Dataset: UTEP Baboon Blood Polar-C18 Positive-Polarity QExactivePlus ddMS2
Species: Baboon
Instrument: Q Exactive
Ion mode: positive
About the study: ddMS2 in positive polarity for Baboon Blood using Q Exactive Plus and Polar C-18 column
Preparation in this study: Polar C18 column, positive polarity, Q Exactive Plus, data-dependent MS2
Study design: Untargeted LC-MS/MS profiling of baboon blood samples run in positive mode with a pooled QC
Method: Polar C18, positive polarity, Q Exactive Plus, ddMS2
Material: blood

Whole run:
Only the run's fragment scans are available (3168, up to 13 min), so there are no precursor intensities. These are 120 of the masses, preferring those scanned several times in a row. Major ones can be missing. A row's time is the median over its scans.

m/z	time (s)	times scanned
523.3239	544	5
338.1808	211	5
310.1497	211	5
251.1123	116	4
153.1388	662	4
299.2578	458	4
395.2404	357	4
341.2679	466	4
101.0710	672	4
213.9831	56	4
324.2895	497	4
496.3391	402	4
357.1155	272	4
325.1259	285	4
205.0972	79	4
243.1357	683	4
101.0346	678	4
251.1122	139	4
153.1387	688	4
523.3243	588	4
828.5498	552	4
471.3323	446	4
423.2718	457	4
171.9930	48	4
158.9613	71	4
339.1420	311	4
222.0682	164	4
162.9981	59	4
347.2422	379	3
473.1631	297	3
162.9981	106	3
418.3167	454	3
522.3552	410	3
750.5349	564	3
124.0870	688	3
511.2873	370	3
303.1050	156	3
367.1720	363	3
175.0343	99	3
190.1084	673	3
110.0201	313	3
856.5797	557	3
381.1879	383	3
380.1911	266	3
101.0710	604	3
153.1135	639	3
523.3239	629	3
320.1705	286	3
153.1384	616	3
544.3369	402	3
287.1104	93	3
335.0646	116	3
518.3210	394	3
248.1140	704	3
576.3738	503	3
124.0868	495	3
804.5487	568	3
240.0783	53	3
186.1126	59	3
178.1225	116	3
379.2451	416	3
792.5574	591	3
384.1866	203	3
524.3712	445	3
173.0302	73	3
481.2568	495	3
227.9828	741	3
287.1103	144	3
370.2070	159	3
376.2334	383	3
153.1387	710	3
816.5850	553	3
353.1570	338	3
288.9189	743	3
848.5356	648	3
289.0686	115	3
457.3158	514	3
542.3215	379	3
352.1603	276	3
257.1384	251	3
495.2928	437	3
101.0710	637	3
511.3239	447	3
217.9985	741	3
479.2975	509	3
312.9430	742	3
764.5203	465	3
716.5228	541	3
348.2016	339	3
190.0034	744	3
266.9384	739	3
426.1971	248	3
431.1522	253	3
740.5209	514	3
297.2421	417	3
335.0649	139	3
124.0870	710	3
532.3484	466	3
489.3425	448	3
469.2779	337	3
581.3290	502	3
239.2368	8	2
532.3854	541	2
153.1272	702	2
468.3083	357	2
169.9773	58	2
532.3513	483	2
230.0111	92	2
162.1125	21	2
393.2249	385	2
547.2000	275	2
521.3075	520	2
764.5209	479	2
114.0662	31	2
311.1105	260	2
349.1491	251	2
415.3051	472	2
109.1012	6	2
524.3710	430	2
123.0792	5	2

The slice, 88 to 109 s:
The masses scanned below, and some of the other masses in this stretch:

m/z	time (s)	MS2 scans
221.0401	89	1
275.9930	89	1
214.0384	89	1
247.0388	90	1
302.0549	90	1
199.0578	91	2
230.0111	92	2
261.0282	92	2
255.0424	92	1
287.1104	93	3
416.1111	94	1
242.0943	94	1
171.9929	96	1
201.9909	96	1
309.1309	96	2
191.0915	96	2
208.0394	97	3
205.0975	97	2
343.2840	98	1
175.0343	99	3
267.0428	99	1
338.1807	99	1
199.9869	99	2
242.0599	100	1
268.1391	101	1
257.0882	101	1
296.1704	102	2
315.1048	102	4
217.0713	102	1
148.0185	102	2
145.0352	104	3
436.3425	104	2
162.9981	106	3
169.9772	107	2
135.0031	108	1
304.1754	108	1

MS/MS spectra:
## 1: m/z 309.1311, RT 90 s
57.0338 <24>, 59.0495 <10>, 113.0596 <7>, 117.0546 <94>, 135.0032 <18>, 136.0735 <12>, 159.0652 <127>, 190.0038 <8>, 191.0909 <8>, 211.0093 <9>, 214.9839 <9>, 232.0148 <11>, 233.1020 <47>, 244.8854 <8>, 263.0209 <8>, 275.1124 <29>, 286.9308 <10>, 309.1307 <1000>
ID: Small ions: 159.0652 C7H11O4+, 117.0546 C5H9O3+, 113.0596 C6H9O2+, 59.0495 C3H7O+, 57.0338 C3H5O+. No confident formula. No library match.

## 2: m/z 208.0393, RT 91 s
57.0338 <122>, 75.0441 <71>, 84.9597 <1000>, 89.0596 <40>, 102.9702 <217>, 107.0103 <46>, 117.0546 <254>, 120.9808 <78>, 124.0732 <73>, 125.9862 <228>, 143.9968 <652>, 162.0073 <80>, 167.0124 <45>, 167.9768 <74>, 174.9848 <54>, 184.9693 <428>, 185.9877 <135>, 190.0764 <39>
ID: Small ions: 117.0546 C5H9O3+, 75.0441 C3H7O2+, 57.0338 C3H5O+. No confident formula. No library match.

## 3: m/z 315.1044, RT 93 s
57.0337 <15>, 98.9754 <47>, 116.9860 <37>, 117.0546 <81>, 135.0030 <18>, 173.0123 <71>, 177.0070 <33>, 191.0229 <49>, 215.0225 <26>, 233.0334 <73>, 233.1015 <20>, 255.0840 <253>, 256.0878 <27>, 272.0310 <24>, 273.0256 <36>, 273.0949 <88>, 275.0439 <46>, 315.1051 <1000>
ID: Losses from the precursor: C2H2O to 273.0949, C2H4O2 to 255.0840. Ion formula C12H20NaO8+; adduct and structure open. A better scan would help confirm this.

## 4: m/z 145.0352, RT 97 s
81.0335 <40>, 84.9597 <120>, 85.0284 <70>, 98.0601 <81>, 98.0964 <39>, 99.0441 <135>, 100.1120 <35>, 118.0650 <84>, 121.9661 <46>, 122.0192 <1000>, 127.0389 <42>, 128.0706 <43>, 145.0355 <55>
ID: Small ions: 99.0441 C5H7O2+, 85.0284 C4H5O2+. No confident formula. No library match.

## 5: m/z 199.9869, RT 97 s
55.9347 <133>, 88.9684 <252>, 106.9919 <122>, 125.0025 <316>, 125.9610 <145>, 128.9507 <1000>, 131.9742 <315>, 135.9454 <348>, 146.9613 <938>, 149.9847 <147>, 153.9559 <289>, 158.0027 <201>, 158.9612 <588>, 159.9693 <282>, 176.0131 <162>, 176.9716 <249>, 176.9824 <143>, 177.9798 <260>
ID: Likely inorganic or metal-containing ion.

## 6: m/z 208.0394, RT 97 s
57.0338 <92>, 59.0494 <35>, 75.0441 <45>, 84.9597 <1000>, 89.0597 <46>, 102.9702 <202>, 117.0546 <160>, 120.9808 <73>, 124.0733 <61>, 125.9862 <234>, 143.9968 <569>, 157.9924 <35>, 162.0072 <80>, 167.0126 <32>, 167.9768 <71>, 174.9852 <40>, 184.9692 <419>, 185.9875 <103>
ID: Probably not a sample metabolite as such: calcium adduct ion, CaC7H10N3O2+.

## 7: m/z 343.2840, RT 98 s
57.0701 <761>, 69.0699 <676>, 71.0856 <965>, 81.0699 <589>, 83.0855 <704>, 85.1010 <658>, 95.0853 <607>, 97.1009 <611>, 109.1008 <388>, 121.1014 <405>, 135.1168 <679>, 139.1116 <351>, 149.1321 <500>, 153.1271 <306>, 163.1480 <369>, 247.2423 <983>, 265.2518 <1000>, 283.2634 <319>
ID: Losses from the precursor: C2H4O2 to 283.2634. Small ions: 135.1168 C10H15+, 83.0855 C6H11+, 71.0856 C5H11+, 69.0699 C5H9+, 57.0701 C4H9+. No confident formula. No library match.

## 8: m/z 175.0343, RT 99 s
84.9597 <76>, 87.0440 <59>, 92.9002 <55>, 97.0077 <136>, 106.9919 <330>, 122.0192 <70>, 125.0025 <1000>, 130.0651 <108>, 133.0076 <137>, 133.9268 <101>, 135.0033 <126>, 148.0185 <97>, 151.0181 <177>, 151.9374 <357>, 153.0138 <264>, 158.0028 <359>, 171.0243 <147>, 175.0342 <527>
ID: No confident formula. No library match.

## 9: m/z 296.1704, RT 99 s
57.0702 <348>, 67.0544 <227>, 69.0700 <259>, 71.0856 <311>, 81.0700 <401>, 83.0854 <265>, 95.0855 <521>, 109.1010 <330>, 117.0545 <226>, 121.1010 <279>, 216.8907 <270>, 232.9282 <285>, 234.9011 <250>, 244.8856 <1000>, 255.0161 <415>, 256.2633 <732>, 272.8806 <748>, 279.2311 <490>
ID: Small ions: 95.0855 C7H11+, 83.0854 C6H11+, 81.0700 C6H9+, 71.0856 C5H11+, 57.0702 C4H9+. No confident formula. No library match.

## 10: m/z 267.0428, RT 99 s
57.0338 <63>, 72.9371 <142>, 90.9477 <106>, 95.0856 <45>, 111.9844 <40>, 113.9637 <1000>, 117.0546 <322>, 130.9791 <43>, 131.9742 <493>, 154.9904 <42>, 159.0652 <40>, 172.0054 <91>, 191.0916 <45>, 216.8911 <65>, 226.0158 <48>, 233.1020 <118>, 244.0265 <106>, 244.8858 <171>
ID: Probably not a sample metabolite as such: iron adduct ion, FeC10H15N2O3+.

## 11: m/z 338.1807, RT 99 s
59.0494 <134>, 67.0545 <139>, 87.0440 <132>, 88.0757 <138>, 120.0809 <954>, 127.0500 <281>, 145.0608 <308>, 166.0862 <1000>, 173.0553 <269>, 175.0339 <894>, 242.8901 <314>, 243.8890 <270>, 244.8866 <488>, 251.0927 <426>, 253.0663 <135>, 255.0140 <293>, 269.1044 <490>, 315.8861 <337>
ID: Ion formula probably C14H28NO8+. The call may need more than this one scan. Some main peaks are unassigned, so the spectrum may be mixed.

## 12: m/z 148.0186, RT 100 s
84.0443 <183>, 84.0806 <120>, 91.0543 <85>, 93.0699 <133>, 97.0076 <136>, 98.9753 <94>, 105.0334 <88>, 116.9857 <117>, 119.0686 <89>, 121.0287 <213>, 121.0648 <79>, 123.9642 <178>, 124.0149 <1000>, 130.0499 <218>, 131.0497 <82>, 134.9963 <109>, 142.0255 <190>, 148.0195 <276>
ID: No confident formula. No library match.

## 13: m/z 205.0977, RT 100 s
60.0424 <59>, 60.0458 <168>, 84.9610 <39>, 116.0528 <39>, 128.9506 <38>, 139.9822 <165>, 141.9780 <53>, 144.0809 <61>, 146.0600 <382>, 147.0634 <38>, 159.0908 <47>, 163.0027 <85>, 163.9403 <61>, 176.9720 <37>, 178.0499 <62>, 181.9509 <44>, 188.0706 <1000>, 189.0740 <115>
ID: Losses from the precursor: NH3 to 188.0706. [M+H]+ of C11H12N2O2, probably Tryptophan, NC(Cc1c[nH]c2ccccc12)C(=O)O. A better scan would help confirm this.
Chance of each structure for C11H12N2O2 [M+H]+: 0.71 Tryptophan, NC(Cc1c[nH]c2ccccc12)C(=O)O; 0.29 not listed

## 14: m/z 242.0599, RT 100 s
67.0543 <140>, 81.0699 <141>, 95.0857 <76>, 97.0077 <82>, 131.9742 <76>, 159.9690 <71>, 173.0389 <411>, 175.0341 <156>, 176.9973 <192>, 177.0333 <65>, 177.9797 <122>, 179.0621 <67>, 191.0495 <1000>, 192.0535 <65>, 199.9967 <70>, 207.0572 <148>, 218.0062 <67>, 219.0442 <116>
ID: Small ions: 95.0857 C7H11+, 81.0699 C6H9+, 67.0543 C5H7+. No confident formula. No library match.

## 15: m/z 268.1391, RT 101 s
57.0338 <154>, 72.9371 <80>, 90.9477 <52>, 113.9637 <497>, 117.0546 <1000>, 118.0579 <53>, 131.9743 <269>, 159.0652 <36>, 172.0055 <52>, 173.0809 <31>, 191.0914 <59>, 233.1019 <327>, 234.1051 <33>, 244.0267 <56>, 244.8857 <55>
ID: Losses from the precursor: H2O + NH3 to 233.1019. Small ions: 117.0546 C5H9O3+, 57.0338 C3H5O+. No confident formula. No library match.

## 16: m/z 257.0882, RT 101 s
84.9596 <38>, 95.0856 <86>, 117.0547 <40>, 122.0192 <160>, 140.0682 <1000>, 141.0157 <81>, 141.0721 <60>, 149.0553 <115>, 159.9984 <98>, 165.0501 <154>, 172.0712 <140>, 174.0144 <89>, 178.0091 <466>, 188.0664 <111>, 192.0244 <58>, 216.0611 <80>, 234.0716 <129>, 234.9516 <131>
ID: Small ions: 172.0712 C6H10N3O3+, 95.0856 C7H11+. No confident formula. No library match.

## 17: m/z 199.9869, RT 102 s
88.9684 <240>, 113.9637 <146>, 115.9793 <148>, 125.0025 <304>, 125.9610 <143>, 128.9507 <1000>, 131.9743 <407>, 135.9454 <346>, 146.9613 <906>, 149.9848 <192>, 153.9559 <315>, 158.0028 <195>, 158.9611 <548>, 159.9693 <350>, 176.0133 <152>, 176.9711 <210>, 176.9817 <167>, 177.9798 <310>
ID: Likely inorganic or metal-containing ion.

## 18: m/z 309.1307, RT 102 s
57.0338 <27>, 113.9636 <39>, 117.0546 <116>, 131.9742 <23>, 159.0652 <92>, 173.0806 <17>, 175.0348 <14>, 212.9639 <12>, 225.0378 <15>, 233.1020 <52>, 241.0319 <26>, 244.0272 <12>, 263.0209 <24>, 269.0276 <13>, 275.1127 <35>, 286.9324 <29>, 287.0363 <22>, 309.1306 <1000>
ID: Tentatively C=C(C)C(=O)OCCOCCOCCOC(=O)C(=C)C (C14H22O6, [M+Na]+). Another ion of the same compound would help confirm this.

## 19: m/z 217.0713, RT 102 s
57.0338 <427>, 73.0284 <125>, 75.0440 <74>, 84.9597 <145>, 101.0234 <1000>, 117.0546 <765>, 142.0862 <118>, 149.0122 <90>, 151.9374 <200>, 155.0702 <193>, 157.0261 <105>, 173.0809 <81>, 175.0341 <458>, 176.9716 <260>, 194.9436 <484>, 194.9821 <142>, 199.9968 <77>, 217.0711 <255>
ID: Small ions: 155.0702 C8H11O3+, 117.0546 C5H9O3+, 101.0234 C4H5O3+, 73.0284 C3H5O2+, 57.0338 C3H5O+. No confident formula. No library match.

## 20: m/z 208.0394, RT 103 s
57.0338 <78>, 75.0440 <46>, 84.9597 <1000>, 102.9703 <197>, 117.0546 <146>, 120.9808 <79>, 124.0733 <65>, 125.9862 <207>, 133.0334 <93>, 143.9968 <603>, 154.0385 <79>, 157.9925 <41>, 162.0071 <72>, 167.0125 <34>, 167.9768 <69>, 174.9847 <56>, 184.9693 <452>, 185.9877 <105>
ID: Probably not a sample metabolite as such: calcium adduct ion, CaC7H10N3O2+.

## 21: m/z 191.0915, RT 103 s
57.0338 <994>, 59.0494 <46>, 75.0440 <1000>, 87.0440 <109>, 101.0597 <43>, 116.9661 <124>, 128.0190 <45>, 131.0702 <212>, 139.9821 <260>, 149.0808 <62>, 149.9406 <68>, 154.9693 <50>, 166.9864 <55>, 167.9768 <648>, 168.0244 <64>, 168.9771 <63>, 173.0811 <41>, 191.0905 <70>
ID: Losses from the precursor: C2H4O2 to 131.0702. Likely formula C8H14O5 ([M+H]+, ion C8H15O5+).

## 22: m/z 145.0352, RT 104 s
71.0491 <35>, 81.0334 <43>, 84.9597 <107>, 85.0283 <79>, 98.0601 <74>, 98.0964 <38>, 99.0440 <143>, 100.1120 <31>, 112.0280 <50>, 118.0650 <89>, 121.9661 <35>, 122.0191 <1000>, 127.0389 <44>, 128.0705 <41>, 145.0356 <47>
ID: Small ions: 99.0440 C5H7O2+, 85.0283 C4H5O2+. No confident formula. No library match.

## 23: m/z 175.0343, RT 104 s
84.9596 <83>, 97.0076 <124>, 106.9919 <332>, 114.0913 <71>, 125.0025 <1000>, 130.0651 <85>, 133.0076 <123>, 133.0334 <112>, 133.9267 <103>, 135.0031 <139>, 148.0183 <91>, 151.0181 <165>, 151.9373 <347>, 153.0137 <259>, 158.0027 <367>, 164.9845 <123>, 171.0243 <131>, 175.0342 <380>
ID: No confident formula. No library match.

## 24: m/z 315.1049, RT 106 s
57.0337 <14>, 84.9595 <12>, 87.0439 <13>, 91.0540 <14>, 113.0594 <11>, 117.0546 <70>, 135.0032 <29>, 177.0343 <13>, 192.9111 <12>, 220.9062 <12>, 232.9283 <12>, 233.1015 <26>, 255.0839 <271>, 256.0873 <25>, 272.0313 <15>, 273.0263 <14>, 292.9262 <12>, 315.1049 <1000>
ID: Likely formula C12H20O8 ([M+Na]+, ion C12H20NaO8+). Class: Glycerolipids.

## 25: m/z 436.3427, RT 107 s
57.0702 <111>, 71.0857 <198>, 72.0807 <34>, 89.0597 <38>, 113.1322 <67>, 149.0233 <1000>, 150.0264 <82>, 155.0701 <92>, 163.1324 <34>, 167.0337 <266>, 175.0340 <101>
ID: Likely formula C26H42O4 ([M+NH4]+, ion C26H46NO4+). Class: Benzene and substituted derivatives.
Chance of each structure for C26H42O4 [M+NH4]+: 0.11 Dinonyl phthalate, CCCCCCCCCOC(=O)c1ccccc1C(=O)OCCCCCCCCC; 0.05 Octyl decyl phthalate, CCCCCCCCCCOC(=O)c1ccccc1C(=O)OCCCCCCCC; 0.04 1-O-heptyl 2-O-undecyl benzene-1,2-dicarboxylate, CCCCCCCCCCCOC(=O)c1ccccc1C(=O)OCCCCCCC; 0.03 bis(2-ethylheptyl) benzene-1,2-dicarboxylate, CCCCCC(CC)COC(=O)c1ccccc1C(=O)OCC(CC)CCCCC; 0.77 not listed

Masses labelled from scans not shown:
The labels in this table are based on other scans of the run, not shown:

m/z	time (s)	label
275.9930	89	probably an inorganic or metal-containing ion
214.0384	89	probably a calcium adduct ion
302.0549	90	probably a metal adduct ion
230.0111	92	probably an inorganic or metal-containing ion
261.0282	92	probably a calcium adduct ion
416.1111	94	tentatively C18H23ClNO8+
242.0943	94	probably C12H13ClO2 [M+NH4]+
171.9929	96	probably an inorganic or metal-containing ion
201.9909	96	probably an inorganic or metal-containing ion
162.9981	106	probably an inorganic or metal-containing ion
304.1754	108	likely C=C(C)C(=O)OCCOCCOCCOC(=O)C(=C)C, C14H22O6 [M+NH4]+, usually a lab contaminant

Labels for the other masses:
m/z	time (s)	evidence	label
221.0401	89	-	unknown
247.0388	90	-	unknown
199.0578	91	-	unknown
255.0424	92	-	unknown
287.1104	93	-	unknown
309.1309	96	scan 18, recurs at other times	tentatively C=C(C)C(=O)OCCOCCOCCOC(=O)C(=C)C, C14H22O6 [M+Na]+, usually a lab contaminant (perhaps background, or a peak's tail)
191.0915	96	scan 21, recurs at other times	probably C8H14O5 [M+H]+ (perhaps background, or a peak's tail)
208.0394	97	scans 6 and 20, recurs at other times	probably a calcium adduct ion (perhaps background, or a peak's tail)
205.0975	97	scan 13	likely Tryptophan, C11H12N2O2 [M+H]+
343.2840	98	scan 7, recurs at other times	unknown (perhaps background, or a peak's tail)
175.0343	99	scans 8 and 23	unknown
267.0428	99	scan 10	probably an iron adduct ion
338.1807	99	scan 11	tentatively C14H28NO8+ (the spectrum may be mixed)
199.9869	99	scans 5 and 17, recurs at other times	probably an inorganic or metal-containing ion (perhaps background, or a peak's tail)
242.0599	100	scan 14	unknown
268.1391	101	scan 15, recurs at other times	unknown (perhaps background, or a peak's tail)
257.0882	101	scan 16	unknown
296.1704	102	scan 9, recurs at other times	unknown (perhaps background, or a peak's tail)
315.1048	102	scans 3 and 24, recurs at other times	probably C12H20O8 [M+Na]+ (perhaps background, or a peak's tail)
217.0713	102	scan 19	unknown
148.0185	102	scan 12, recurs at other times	unknown (perhaps background, or a peak's tail)
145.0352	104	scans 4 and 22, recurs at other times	unknown (perhaps background, or a peak's tail)
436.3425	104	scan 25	probably C26H42O4 [M+NH4]+
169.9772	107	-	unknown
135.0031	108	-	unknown